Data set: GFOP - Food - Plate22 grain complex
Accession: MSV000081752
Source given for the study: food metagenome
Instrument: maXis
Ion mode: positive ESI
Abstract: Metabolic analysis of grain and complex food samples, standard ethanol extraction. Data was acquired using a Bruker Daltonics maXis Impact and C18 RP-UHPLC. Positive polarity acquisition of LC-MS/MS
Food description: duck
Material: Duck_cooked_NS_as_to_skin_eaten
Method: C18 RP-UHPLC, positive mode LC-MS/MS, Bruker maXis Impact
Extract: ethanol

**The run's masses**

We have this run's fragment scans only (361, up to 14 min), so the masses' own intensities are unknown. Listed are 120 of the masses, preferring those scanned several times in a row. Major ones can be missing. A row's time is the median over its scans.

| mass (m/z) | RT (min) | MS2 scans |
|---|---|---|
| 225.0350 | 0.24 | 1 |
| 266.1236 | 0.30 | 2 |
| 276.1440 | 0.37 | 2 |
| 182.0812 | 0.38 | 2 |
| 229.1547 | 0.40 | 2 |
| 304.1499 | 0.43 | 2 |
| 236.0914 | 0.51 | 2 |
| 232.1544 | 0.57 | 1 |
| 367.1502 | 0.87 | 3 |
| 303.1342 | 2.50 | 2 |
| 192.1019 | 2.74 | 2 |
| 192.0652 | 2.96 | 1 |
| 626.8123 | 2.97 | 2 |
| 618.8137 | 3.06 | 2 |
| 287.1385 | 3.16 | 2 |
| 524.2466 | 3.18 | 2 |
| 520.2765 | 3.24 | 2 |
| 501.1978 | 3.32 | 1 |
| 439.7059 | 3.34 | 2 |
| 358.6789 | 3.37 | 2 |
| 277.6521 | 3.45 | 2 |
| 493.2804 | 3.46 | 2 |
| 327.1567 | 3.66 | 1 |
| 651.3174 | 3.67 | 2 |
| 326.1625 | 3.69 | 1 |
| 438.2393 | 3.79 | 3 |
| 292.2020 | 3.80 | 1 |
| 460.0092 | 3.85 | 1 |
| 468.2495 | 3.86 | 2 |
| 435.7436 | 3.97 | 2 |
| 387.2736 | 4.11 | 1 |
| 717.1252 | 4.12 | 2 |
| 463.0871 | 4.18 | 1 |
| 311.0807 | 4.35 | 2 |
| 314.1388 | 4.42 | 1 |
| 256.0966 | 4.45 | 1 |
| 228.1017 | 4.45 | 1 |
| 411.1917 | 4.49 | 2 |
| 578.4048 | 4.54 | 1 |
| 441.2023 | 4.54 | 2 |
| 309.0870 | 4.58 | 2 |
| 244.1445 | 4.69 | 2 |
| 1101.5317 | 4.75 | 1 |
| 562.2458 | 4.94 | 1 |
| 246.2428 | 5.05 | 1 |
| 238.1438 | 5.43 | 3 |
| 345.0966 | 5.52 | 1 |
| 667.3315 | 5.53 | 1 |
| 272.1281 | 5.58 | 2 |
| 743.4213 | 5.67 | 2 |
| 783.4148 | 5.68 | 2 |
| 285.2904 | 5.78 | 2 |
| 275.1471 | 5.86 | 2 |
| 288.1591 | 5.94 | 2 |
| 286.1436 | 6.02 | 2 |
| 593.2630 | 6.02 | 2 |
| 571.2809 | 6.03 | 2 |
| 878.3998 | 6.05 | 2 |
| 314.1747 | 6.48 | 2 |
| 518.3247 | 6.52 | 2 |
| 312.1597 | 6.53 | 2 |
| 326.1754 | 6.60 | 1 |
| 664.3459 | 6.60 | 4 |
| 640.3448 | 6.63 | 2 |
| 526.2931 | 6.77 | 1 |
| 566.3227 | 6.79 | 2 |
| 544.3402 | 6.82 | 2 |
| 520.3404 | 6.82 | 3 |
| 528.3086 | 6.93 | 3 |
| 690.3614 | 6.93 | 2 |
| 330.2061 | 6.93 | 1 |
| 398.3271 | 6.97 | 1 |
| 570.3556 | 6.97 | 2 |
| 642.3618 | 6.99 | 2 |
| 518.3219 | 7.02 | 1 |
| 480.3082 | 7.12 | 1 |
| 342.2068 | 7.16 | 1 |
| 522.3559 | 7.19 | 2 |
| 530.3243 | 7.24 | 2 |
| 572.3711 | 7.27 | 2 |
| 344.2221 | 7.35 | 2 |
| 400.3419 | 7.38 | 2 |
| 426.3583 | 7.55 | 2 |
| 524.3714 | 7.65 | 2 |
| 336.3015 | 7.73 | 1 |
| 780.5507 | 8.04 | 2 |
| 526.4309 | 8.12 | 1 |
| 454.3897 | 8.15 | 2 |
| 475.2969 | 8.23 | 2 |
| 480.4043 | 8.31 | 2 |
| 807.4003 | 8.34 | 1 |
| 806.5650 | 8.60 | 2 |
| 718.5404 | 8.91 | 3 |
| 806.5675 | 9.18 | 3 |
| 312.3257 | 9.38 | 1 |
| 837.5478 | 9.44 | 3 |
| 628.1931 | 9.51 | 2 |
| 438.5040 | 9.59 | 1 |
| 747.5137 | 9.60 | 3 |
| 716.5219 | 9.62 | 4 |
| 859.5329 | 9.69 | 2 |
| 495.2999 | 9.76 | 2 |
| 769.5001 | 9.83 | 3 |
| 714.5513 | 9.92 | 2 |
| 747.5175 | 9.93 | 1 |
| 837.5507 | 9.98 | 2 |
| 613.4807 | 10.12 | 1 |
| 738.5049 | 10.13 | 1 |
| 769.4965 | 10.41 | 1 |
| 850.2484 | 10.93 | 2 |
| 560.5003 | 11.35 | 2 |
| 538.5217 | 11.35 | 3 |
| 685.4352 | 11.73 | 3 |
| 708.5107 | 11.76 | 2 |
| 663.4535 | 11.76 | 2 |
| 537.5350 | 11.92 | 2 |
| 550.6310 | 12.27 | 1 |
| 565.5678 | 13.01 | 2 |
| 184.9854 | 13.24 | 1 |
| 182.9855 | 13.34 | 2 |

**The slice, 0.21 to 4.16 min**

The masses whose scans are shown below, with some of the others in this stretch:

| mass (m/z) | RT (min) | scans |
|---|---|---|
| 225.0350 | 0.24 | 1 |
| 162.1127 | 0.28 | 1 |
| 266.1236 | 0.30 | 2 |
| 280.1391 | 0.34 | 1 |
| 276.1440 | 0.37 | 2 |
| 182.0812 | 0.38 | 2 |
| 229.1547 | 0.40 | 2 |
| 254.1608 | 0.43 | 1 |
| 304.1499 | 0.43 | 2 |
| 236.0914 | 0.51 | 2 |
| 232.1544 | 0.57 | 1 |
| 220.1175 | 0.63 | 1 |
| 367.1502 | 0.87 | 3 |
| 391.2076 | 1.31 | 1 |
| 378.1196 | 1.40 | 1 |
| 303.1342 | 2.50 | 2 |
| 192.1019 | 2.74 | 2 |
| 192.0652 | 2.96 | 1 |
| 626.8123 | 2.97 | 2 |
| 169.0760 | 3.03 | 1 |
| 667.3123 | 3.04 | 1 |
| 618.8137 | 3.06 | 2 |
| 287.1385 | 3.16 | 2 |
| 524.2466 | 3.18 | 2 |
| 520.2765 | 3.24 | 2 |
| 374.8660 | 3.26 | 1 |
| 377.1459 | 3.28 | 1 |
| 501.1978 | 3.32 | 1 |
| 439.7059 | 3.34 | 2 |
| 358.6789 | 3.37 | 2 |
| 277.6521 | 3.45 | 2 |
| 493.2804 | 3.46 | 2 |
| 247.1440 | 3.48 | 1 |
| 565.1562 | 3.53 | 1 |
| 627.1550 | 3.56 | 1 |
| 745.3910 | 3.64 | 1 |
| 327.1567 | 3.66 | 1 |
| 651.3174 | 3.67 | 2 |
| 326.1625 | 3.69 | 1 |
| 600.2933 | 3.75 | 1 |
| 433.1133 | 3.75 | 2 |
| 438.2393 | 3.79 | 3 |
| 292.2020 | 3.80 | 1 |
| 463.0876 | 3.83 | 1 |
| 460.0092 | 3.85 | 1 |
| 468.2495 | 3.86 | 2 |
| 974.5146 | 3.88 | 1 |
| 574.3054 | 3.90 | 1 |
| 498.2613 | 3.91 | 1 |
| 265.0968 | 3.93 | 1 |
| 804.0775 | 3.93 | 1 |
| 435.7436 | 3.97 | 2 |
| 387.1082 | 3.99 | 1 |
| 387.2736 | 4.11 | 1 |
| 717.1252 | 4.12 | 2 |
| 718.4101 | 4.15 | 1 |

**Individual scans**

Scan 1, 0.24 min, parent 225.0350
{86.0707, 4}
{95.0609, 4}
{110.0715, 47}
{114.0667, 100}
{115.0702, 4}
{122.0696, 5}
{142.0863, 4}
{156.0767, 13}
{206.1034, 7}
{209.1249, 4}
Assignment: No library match. Candidate ion formulas, none certain: C6H8ClF2N4O+, score 0.09.

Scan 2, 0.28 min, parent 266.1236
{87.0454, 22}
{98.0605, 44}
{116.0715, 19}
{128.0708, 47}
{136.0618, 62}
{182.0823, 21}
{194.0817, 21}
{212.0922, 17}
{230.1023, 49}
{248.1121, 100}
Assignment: Ion C10H20NO7+, likely [M+H]+ of C10H19NO7; structure open.
Assigned peaks:
  98.0605 = C5H8NO+
  116.0715 = C5H10NO2+
  128.0708 = C6H10NO2+
  182.0823 = C9H12NO3+
  194.0817 = C10H12NO3+
  212.0922 = C10H14NO4+ (3 H2O lost)
  230.1023 = C10H16NO5+ (2 H2O lost)
  248.1121 = C10H18NO6+ (H2O lost)
Chance of each structure for C10H19NO7 [M+H]+:
  1-[(3-carboxypropyl)amino]-1-deoxy-fructofuranose, O=C(O)CCCNCC1(O)OC(CO)C(O)C1O (0.19)
  O=C(O)CCCNCC1(O)OCC(O)C(O)C1O (0.07)
  O=CC(NCCCC(=O)O)C(O)C(O)C(O)CO (in silico) (0.04)
  O=C(O)CCCNC1C(O)OC(CO)C(O)C1O (0.04)
  other (0.66)

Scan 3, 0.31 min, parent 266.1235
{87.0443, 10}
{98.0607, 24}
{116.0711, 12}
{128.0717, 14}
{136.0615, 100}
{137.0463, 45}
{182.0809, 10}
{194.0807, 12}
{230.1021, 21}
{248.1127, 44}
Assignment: Ion C10H20NO7+, likely [M+H]+ of C10H19NO7; structure open.
Assigned peaks:
  87.0443 = C4H7O2+
  98.0607 = C5H8NO+
  116.0711 = C5H10NO2+
  128.0717 = C6H10NO2+
  136.0615 = C4H10NO4+
  182.0809 = C9H12NO3+
  194.0807 = C10H12NO3+
  230.1021 = C10H16NO5+ (2 H2O lost)
  248.1127 = C10H18NO6+ (H2O lost)
Chance of each structure for C10H19NO7 [M+H]+:
  1-[(3-carboxypropyl)amino]-1-deoxy-fructofuranose, O=C(O)CCCNCC1(O)OC(CO)C(O)C1O (0.19)
  O=C(O)CCCNCC1(O)OCC(O)C(O)C1O (0.07)
  O=CC(NCCCC(=O)O)C(O)C(O)C(O)CO (in silico) (0.04)
  O=C(O)CCCNC1C(O)OC(CO)C(O)C1O (0.04)
  other (0.66)

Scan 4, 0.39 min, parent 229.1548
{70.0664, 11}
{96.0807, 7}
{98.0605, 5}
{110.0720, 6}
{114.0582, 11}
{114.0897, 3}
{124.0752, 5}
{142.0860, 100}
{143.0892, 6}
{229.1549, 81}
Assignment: The ion is C11H21N2O3+. A better scan would help confirm this.
Assigned peaks:
  96.0807 = C6H10N+
  98.0605 = C5H8NO+
  124.0752 = C7H10NO+
  142.0860 = C7H12NO2+ (C4H9NO lost)
  229.1549 = C11H21N2O3+ (precursor)

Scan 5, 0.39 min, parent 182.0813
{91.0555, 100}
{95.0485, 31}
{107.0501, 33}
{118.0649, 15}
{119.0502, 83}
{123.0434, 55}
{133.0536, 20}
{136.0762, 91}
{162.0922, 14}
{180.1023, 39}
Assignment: The ion is C9H12NO3+. This ion alone may not settle the call.
Assigned peaks:
  95.0485 = C6H7O+ (C3H5NO2 lost)
  107.0501 = C7H7O+ (C2H5NO2 lost)
  118.0649 = C8H8N+ (CH2O2 + H2O lost)
  119.0502 = C8H7O+ (CH5NO2 lost)
  123.0434 = C7H7O2+ (C2H5NO lost)
  136.0762 = C8H10NO+ (CH2O2 lost)

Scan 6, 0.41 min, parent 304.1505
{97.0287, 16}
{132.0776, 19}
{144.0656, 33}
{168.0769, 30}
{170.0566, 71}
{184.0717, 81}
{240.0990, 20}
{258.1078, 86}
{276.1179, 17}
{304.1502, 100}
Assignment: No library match. No confident formula. Losses from the precursor: C2H6O to 258.1078. Low-mass fragments fit 168.0769 C7H10N3O2+, 144.0656 C6H10NO3+, 97.0287 C5H5O2+.

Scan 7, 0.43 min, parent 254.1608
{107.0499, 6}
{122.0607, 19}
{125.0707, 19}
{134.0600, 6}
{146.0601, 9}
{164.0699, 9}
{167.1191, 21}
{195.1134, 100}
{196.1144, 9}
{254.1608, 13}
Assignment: Tentatively Verpacamide A, NC(N)=NCCCC1NC(=O)C2CCCN2C1=O or a related isomer (C11H19N5O2, [M+H]+). A better scan would help confirm this.
Assigned peaks:
  107.0499 = C7H7O+
  122.0607 = C7H8NO+
  125.0707 = C6H9N2O+
  134.0600 = C8H8NO+
  146.0601 = C9H8NO+
  167.1191 = C9H15N2O+ (C2H5N3O lost)
  195.1134 = C10H15N2O2+ (CH5N3 lost)
  254.1608 = C11H20N5O2+ (precursor)

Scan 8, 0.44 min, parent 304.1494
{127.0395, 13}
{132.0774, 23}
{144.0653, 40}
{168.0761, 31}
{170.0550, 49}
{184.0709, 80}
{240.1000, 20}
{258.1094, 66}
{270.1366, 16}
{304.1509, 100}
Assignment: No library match. No confident formula. Low-mass fragments fit 144.0653 C6H10NO3+, 127.0395 C6H7O3+.

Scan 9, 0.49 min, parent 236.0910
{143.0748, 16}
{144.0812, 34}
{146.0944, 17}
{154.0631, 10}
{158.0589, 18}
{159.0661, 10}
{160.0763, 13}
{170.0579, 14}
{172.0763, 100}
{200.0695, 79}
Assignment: Tentative composition C12H14NO4+. This spectrum alone may not be enough to confirm it.
Assigned peaks:
  144.0812 = C10H10N+ (C2H4O4 lost)
  159.0661 = C7H11O4+ (C5H3N lost)
  160.0763 = C10H10NO+ (C2H4O3 lost)
  170.0579 = C8H10O4+•
  172.0763 = C11H10NO+ (CH2O2 + H2O lost)

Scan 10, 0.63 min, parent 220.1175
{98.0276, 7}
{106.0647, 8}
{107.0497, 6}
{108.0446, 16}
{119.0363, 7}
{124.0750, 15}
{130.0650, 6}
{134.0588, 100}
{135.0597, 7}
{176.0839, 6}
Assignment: The ion is C9H18NO5+. A better scan would help confirm this.

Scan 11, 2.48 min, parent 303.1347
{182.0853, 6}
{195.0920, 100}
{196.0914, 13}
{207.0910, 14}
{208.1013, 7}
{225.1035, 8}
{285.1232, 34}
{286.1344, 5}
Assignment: [M+H]+ of C16H18N2O4; best candidate, uncertain: Aspergillspin B, OCC(O)C(O)CC(O)c1nccc2c1[nH]c1ccccc12.
Assigned peaks:
  195.0920 = C13H11N2+
  207.0910 = C14H11N2+
  225.1035 = C14H13N2O+ (C2H6O3 lost)
  285.1232 = C16H17N2O3+ (H2O lost)
Chance of each structure for C16H18N2O4 [M+H]+:
  Aspergillspin B, OCC(O)C(O)CC(O)c1nccc2c1[nH]c1ccccc12 (0.62)
  other (0.38)

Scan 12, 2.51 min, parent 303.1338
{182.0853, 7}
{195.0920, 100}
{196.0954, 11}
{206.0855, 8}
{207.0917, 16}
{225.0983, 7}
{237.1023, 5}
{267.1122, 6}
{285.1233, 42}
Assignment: [M+H]+ of C16H18N2O4; best candidate, uncertain: Aspergillspin B, OCC(O)C(O)CC(O)c1nccc2c1[nH]c1ccccc12. Likely class: Harmala alkaloids.
Assigned peaks:
  195.0920 = C13H11N2+
  207.0917 = C14H11N2+
  237.1023 = C15H13N2O+
  267.1122 = C16H15N2O2+ (2 H2O lost)
  285.1233 = C16H17N2O3+ (H2O lost)
Chance of each structure for C16H18N2O4 [M+H]+:
  Aspergillspin B, OCC(O)C(O)CC(O)c1nccc2c1[nH]c1ccccc12 (0.63)
  other (0.37)

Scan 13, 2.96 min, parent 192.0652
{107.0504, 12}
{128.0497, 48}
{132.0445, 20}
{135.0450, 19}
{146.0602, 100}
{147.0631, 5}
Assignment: [M+H]+ of C10H9NO3, probably (2-oxo-2,3-dihydro-1H-indol-3-yl)acetic acid, O=C(O)CC1C(O)=Nc2ccccc21.
Assigned peaks:
  128.0497 = C9H6N+ (CH2O2 + H2O lost)
  132.0445 = C8H6NO+ (*C1C(O)=Nc2ccccc21)
  135.0450 = C8H7O2+ (C2H3NO lost)
  146.0602 = C9H8NO+ (CH2O2 lost)
Chance of each structure for C10H9NO3 [M+H]+:
  (2-oxo-2,3-dihydro-1H-indol-3-yl)acetic acid, O=C(O)CC1C(O)=Nc2ccccc21 (0.86)
  other (0.14)

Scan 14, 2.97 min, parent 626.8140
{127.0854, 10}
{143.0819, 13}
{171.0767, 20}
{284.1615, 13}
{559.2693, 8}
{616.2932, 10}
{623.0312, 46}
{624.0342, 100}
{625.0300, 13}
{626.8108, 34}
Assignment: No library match. No confident formula. Low-mass fragments fit 171.0767 C7H11N2O3+, 143.0819 C6H11N2O2+.

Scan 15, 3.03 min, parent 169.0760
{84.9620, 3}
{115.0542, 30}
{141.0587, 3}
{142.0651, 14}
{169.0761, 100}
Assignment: [M+H]+ of C11H8N2; best candidate, uncertain: Norharman, c1ccc2c(c1)[nH]c1cnccc12.
Assigned peaks:
  115.0542 = C9H7+ (C2H2N2 lost)
  142.0651 = C10H8N+ (HCN lost)
  169.0761 = C11H9N2+ (precursor)
Chance of each structure for C11H8N2 [M+H]+:
  Norharman, c1ccc2c(c1)[nH]c1cnccc12 (0.53)
  5-Carboline, c1ccc2c(c1)[nH]c1ccncc12 (0.04)
  other (0.43)

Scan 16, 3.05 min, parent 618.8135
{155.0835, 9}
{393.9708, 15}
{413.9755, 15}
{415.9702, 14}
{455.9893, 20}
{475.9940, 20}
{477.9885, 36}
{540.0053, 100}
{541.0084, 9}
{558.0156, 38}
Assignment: Likely inorganic or metal-containing ion.

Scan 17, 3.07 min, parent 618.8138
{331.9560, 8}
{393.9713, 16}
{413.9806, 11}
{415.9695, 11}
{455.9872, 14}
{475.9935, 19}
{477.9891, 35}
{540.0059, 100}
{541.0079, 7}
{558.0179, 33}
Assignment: Likely inorganic or metal-containing ion.

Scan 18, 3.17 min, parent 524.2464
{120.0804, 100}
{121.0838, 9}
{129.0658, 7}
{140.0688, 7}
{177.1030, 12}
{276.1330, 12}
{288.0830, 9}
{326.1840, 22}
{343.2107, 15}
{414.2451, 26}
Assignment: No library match. No confident formula. Low-mass fragments fit 129.0658 C5H9N2O2+, 120.0804 C8H10N+. Commonly read as 120.0804 (phenylalanine immonium), though other structures fit.

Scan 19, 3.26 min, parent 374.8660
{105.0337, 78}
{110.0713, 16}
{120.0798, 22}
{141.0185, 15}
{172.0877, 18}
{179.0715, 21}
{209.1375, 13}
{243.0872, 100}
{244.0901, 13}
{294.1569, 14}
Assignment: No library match. No confident formula. Low-mass fragments fit 110.0713 C5H8N3+. Commonly read as 110.0713 (histidine immonium), though other structures fit.

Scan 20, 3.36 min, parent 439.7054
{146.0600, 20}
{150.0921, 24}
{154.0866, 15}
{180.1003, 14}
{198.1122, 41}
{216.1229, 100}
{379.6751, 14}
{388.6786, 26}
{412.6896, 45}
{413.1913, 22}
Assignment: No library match. No confident formula. Low-mass fragments fit 154.0866 C8H12NO2+, 150.0921 C9H12NO+.

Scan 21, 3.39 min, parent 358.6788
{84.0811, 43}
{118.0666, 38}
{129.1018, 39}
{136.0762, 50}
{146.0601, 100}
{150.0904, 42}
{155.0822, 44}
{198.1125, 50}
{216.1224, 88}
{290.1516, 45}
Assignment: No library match. No confident formula. Low-mass fragments fit 136.0762 C8H10NO+, 84.0811 C5H10N+. Commonly read as 136.0762 (tyrosine immonium), 84.0811 (lysine or pipecolate immonium), though other structures fit.

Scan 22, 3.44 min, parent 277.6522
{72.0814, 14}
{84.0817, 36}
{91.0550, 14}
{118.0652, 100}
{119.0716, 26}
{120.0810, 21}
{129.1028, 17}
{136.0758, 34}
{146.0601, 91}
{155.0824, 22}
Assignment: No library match. No confident formula. Low-mass fragments fit 72.0814 C4H10N+.

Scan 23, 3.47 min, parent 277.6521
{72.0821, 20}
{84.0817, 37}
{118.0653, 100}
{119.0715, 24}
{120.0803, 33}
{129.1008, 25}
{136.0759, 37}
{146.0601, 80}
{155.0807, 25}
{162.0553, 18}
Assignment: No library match. No confident formula.

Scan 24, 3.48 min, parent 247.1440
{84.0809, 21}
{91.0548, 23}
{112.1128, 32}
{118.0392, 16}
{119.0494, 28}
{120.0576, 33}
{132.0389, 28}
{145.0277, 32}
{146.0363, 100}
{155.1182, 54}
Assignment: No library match. Candidate ion formulas, none certain: C14H19N2O2+, score 0.68. Assuming C14H19N2O2+: assigned product ions: 155.1182 C8H15N2O+, 145.0277 C9H5O2+, 119.0494 C8H7O+, 112.1128 C7H14N+, 91.0548 C7H7+, 84.0809 C5H10N+.

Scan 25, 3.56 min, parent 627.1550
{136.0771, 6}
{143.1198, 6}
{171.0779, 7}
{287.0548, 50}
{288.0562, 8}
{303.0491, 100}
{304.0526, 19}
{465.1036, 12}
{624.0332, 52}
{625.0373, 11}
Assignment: The ion is C27H31O17+. A better scan would help confirm this.
Assigned peaks:
  287.0548 = C15H11O6+
  303.0491 = C15H11O7+
  465.1036 = C21H21O12+

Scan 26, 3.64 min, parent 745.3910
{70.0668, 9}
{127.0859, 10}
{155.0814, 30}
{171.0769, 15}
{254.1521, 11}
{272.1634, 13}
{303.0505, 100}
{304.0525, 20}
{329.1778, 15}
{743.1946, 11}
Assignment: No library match. No confident formula. Low-mass fragments fit 171.0769 C7H11N2O3+.

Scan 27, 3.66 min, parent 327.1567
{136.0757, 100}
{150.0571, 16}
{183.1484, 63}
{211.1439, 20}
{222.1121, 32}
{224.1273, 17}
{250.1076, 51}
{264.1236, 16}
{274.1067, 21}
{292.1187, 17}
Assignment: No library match. No confident formula.

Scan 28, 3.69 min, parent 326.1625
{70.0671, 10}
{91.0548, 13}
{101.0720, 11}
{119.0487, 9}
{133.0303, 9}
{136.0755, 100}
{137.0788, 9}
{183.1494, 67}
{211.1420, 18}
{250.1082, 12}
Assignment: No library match. No confident formula. Low-mass fragments fit 91.0548 C7H7+.

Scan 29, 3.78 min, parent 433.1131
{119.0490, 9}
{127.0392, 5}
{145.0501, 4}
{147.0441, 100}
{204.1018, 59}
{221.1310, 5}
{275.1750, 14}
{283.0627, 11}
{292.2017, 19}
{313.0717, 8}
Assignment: Tentative composition C21H21O10+.

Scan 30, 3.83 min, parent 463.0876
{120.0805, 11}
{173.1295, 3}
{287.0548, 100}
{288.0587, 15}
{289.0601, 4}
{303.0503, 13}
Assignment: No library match. No confident formula. Losses from the precursor: C6H8O6 to 287.0548. Low-mass fragments fit 120.0805 C8H10N+.

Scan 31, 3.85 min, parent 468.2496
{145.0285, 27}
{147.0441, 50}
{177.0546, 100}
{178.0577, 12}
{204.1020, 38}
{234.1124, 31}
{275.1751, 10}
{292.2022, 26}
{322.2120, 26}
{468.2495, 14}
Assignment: Tentatively COc1cc(C=CC(=O)NCCCCN(CCCN)C(=O)C=Cc2ccc(O)cc2)ccc1O or a related isomer (C26H33N3O5, [M+H]+). Likely class: Cinnamic acids and derivatives.
Assigned peaks:
  145.0285 = C9H5O2+
  147.0441 = C9H7O2+
  177.0546 = C10H9O3+
  204.1020 = C12H14NO2+
  234.1124 = C13H16NO3+
  275.1751 = C16H23N2O2+
  292.2022 = C16H26N3O2+
  322.2120 = C17H28N3O3+
  468.2495 = C26H34N3O5+ (precursor)
Chance of each structure for C26H33N3O5 [M+H]+:
  COc1cc(C=CC(=O)NCCCCN(CCCN)C(=O)C=Cc2ccc(O)cc2)ccc1O (0.12)
  COc1cc(C=CC(=O)NCCCCNCCCNC(=O)C=Cc2ccc(O)cc2)ccc1O (0.11)
  COc1cc(C=CC(=O)N(CCCCN)CCCNC(=O)C=Cc2ccc(O)cc2)ccc1O (0.10)
  COc1cc(C=CC(=O)NCCCNCCCCNC(=O)C=Cc2ccc(O)cc2)ccc1O (0.05)
  other (0.62)

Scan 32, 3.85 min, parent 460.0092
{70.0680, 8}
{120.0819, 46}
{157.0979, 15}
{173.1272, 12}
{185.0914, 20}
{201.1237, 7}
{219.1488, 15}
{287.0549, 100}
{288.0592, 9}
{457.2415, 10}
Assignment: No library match. No confident formula.

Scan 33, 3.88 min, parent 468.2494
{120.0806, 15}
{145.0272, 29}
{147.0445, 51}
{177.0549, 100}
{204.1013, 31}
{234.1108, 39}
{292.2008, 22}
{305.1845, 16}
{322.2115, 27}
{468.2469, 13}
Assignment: Tentatively COc1cc(C=CC(=O)NCCCCNCCCNC(=O)C=Cc2ccc(O)cc2)ccc1O or a related isomer (C26H33N3O5, [M+H]+).
Assigned peaks:
  120.0806 = C8H10N+
  147.0445 = C9H7O2+
  177.0549 = C10H9O3+
  204.1013 = C12H14NO2+
  322.2115 = C17H28N3O3+
  468.2469 = C26H34N3O5+ (precursor)
Chance of each structure for C26H33N3O5 [M+H]+:
  COc1cc(C=CC(=O)NCCCCNCCCNC(=O)C=Cc2ccc(O)cc2)ccc1O (0.07)
  COc1cc(C=CC(=O)NCCCNCCCCNC(=O)C=Cc2ccc(O)cc2)ccc1O (0.05)
  COc1cc(C=CC(=O)N(CCCCN)CCCNC(=O)C=Cc2ccc(O)cc2)ccc1O (0.04)
  COc1cc(C=CC(=O)N(CCCN)CCCCNC(=O)C=Cc2ccc(O)cc2)ccc1O (0.04)
  COc1cc(C=CC(=O)NCCCN(CCCCN)C(=O)C=Cc2ccc(O)cc2)ccc1O (0.03)
  other (0.77)

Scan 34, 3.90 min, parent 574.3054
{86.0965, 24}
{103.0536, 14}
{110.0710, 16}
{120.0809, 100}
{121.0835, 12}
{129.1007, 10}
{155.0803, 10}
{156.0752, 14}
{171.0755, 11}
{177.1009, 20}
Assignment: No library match. No confident formula. Low-mass fragments fit 120.0809 C8H10N+, 110.0710 C5H8N3+, 103.0536 C8H7+, 86.0965 C5H12N+. Commonly read as 120.0809 (phenylalanine immonium), 110.0710 (histidine immonium), 86.0965 (leucine or isoleucine immonium), though other structures fit.

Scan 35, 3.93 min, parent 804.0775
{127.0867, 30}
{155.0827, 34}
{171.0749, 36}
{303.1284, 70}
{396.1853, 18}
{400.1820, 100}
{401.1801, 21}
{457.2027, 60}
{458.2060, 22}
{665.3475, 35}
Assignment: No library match. No confident formula. Low-mass fragments fit 127.0867 C6H11N2O+.

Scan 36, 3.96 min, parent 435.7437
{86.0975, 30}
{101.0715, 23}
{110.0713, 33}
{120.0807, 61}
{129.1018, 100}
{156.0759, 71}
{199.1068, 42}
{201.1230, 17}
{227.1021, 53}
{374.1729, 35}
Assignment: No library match. No confident formula. Low-mass fragments fit 120.0807 C8H10N+, 110.0713 C5H8N3+, 101.0715 C4H9N2O+. Commonly read as 120.0807 (phenylalanine immonium), 110.0713 (histidine immonium), though other structures fit.

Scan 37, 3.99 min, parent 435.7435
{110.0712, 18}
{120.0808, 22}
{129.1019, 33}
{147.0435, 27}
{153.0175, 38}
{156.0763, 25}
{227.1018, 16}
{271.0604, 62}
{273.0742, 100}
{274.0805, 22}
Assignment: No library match. No confident formula. Low-mass fragments fit 156.0763 C6H10N3O2+, 120.0808 C8H10N+, 110.0712 C5H8N3+. Commonly read as 120.0808 (phenylalanine immonium), 110.0712 (histidine immonium), though other structures fit.

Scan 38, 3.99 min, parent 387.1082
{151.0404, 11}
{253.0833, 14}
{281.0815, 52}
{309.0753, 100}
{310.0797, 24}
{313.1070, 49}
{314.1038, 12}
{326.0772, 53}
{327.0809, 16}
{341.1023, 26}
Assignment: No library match. No confident formula. Losses from the precursor: CH2O2 to 341.1023, C2H2O3 to 313.1070.

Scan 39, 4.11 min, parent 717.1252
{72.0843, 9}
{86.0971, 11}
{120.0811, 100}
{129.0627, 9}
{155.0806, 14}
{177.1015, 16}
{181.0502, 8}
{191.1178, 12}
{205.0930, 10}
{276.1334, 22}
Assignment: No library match. No confident formula. Low-mass fragments fit 120.0811 C8H10N+, 86.0971 C5H12N+. Commonly read as 120.0811 (phenylalanine immonium), though other structures fit.

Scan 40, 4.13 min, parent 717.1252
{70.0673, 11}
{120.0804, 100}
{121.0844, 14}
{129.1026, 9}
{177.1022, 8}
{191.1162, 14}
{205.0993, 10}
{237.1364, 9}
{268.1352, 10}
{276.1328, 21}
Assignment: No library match. No confident formula. Low-mass fragments fit 129.1026 C6H13N2O+, 120.0804 C8H10N+. Commonly read as 120.0804 (phenylalanine immonium), though other structures fit.

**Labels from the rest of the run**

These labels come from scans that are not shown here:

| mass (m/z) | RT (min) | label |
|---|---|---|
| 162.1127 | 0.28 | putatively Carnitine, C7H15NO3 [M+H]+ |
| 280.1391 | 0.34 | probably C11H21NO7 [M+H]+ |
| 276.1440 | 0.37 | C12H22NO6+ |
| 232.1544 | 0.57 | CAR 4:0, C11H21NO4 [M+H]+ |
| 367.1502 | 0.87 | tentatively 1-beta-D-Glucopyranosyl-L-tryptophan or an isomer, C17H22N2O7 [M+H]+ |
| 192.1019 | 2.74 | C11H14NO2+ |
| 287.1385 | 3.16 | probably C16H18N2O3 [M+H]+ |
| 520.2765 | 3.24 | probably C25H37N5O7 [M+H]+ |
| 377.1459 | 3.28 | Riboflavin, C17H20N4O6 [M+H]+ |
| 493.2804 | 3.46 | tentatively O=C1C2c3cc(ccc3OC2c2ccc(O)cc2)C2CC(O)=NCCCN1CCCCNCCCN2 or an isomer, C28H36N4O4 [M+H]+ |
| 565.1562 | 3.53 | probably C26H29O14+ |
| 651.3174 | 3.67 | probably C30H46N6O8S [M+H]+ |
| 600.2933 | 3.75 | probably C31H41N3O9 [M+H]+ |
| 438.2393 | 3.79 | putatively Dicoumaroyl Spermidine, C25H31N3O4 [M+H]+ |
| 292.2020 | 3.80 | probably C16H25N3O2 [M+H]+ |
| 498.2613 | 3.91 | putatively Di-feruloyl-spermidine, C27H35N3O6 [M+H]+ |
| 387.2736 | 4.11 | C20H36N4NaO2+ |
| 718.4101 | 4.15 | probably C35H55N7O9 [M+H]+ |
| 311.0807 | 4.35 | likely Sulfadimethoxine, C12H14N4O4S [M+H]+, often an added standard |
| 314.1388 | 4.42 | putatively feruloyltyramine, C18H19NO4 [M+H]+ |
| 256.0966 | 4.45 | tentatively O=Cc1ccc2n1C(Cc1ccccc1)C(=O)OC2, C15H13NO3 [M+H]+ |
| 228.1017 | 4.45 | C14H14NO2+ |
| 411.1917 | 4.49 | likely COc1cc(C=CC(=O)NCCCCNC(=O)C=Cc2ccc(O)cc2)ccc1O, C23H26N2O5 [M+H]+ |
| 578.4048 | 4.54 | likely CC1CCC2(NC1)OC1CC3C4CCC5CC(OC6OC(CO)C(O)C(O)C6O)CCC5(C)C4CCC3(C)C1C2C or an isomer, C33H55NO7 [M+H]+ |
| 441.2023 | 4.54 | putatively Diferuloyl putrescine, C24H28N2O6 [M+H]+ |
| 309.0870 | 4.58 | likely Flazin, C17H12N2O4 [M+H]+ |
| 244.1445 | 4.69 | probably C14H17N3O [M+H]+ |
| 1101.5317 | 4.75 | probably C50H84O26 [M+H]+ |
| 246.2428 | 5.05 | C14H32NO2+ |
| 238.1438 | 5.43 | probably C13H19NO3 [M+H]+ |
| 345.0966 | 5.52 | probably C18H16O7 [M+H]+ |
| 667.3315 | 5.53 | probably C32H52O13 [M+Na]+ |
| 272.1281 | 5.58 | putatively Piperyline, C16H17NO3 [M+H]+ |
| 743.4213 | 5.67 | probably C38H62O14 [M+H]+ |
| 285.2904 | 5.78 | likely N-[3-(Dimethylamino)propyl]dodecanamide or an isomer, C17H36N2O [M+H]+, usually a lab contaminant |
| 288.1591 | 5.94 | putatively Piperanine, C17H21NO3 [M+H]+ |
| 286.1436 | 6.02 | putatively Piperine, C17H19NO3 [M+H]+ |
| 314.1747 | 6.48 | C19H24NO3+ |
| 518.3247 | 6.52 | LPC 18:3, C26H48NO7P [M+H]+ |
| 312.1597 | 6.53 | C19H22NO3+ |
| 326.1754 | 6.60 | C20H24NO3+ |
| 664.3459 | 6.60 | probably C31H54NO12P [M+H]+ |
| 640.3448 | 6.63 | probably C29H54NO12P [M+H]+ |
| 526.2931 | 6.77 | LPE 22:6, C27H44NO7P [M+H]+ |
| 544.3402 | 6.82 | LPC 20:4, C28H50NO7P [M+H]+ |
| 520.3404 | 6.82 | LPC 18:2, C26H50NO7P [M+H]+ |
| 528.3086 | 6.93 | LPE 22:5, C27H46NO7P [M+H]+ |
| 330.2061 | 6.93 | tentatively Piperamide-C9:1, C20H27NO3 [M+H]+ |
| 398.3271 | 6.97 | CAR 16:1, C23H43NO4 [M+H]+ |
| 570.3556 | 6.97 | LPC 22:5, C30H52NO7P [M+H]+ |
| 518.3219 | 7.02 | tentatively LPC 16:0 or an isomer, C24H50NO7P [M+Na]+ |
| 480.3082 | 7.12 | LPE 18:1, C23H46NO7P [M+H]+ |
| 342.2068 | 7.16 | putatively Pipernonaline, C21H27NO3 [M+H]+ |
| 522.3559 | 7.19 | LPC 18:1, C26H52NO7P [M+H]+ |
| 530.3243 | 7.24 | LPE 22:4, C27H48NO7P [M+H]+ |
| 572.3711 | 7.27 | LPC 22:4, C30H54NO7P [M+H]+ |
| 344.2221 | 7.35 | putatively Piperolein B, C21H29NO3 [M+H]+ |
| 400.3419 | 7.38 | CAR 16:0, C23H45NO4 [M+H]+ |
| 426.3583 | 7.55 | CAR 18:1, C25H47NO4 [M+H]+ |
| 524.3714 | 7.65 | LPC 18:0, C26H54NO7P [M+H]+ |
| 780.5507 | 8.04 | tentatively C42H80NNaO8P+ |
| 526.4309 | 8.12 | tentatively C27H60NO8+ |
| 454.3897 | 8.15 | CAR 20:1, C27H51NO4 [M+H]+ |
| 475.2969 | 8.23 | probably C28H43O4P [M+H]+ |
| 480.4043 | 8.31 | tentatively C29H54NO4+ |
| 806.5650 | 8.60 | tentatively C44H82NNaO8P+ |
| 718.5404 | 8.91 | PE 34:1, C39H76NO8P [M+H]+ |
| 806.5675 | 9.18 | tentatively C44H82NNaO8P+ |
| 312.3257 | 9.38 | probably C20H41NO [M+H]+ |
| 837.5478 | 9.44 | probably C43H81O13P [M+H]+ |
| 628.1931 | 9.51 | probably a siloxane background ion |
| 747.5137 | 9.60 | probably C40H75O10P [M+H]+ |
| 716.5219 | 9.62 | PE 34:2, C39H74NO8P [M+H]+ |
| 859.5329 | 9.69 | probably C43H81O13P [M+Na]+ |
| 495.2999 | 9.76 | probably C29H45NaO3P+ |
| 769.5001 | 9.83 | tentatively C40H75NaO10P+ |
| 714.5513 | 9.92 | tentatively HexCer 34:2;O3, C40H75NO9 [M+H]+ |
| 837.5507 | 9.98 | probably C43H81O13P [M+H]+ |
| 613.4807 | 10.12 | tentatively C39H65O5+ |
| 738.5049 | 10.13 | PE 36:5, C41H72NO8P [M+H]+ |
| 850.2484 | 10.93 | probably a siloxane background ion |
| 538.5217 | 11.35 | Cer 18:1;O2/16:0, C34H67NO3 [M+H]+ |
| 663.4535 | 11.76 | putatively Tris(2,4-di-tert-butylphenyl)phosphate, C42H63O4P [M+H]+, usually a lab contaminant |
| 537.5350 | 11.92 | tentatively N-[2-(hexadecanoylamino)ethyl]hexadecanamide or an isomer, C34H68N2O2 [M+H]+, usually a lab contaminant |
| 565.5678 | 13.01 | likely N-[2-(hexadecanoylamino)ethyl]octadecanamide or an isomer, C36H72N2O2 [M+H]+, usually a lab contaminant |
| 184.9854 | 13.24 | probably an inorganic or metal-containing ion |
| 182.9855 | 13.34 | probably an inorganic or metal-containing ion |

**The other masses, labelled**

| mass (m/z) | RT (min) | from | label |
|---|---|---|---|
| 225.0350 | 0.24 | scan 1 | unknown |
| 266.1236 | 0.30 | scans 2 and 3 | probably C10H19NO7 [M+H]+ |
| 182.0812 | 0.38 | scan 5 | probably C9H12NO3+ |
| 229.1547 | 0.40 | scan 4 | probably C11H21N2O3+ |
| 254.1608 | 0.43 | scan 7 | tentatively Verpacamide A or an isomer, C11H19N5O2 [M+H]+ |
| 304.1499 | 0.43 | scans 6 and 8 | unknown |
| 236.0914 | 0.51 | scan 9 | tentatively C12H14NO4+ |
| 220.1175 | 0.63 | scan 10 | probably C9H18NO5+ |
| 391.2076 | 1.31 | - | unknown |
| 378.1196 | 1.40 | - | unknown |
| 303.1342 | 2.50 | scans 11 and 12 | tentatively Aspergillspin B, C16H18N2O4 [M+H]+ |
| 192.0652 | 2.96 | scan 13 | likely (2-oxo-2,3-dihydro-1H-indol-3-yl)acetic acid, C10H9NO3 [M+H]+ |
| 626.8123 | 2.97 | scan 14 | unknown |
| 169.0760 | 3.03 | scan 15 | tentatively Norharman, C11H8N2 [M+H]+ |
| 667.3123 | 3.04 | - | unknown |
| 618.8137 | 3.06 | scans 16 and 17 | probably an inorganic or metal-containing ion |
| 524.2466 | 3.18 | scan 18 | unknown |
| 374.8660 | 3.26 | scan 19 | unknown |
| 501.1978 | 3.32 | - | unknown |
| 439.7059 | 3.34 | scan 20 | unknown |
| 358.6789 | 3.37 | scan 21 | unknown |
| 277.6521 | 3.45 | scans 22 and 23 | unknown |
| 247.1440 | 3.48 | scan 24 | unknown |
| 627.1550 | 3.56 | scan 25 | probably C27H31O17+ |
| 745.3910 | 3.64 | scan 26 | unknown |
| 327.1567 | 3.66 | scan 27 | unknown |
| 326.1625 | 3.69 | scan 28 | unknown |
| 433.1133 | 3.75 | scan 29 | tentatively C21H21O10+ |
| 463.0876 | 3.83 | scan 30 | unknown |
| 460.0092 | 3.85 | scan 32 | unknown |
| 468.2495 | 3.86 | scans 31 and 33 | tentatively COc1cc(C=CC(=O)NCCCCN(CCCN)C(=O)C=Cc2ccc(O)cc2)ccc1O or an isomer, C26H33N3O5 [M+H]+ |
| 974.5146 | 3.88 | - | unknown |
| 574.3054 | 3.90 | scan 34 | unknown |
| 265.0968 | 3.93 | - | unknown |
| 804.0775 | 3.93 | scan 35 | unknown |
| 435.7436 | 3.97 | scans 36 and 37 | unknown |
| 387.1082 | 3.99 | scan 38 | unknown |
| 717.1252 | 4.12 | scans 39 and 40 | unknown |
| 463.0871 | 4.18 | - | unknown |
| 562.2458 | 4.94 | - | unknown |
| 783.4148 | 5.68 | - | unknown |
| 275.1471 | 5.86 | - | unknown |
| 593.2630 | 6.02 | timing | probably [2M+Na]+ of the molecule that gives 286.1436 (putatively Piperine) |
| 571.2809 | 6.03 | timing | probably [2M+H]+ of the molecule that gives 286.1436 (putatively Piperine) |
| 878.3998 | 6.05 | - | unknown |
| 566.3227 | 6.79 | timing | probably [M+Na]+ of the molecule that gives 544.3402 (LPC 20:4) |
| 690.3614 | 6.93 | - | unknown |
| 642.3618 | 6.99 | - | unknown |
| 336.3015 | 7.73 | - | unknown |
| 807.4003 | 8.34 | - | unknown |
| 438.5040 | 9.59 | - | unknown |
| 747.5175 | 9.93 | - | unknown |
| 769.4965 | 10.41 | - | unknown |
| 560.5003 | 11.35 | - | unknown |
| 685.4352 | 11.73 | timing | probably [M+Na]+ of the molecule that gives 663.4535 (putatively Tris(2,4-di-tert-butylphenyl)phosphate), usually a lab contaminant |
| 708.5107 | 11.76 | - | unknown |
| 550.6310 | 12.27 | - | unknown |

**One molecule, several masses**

- At 6.02 min, 3 masses probably come from one molecule, putatively Piperine (C17H19NO3): 286.1436 [M+H]+, 571.2809 [2M+H]+ and 593.2630 [2M+Na]+.
- At 6.82 min, 2 masses probably come from one molecule, LPC 20:4 (C28H50NO7P): 544.3402 [M+H]+ and 566.3227 [M+Na]+.
- At 11.76 min, 2 masses probably come from one molecule, putatively Tris(2,4-di-tert-butylphenyl)phosphate (C42H63O4P), usually a lab contaminant: 663.4535 [M+H]+ and 685.4352 [M+Na]+.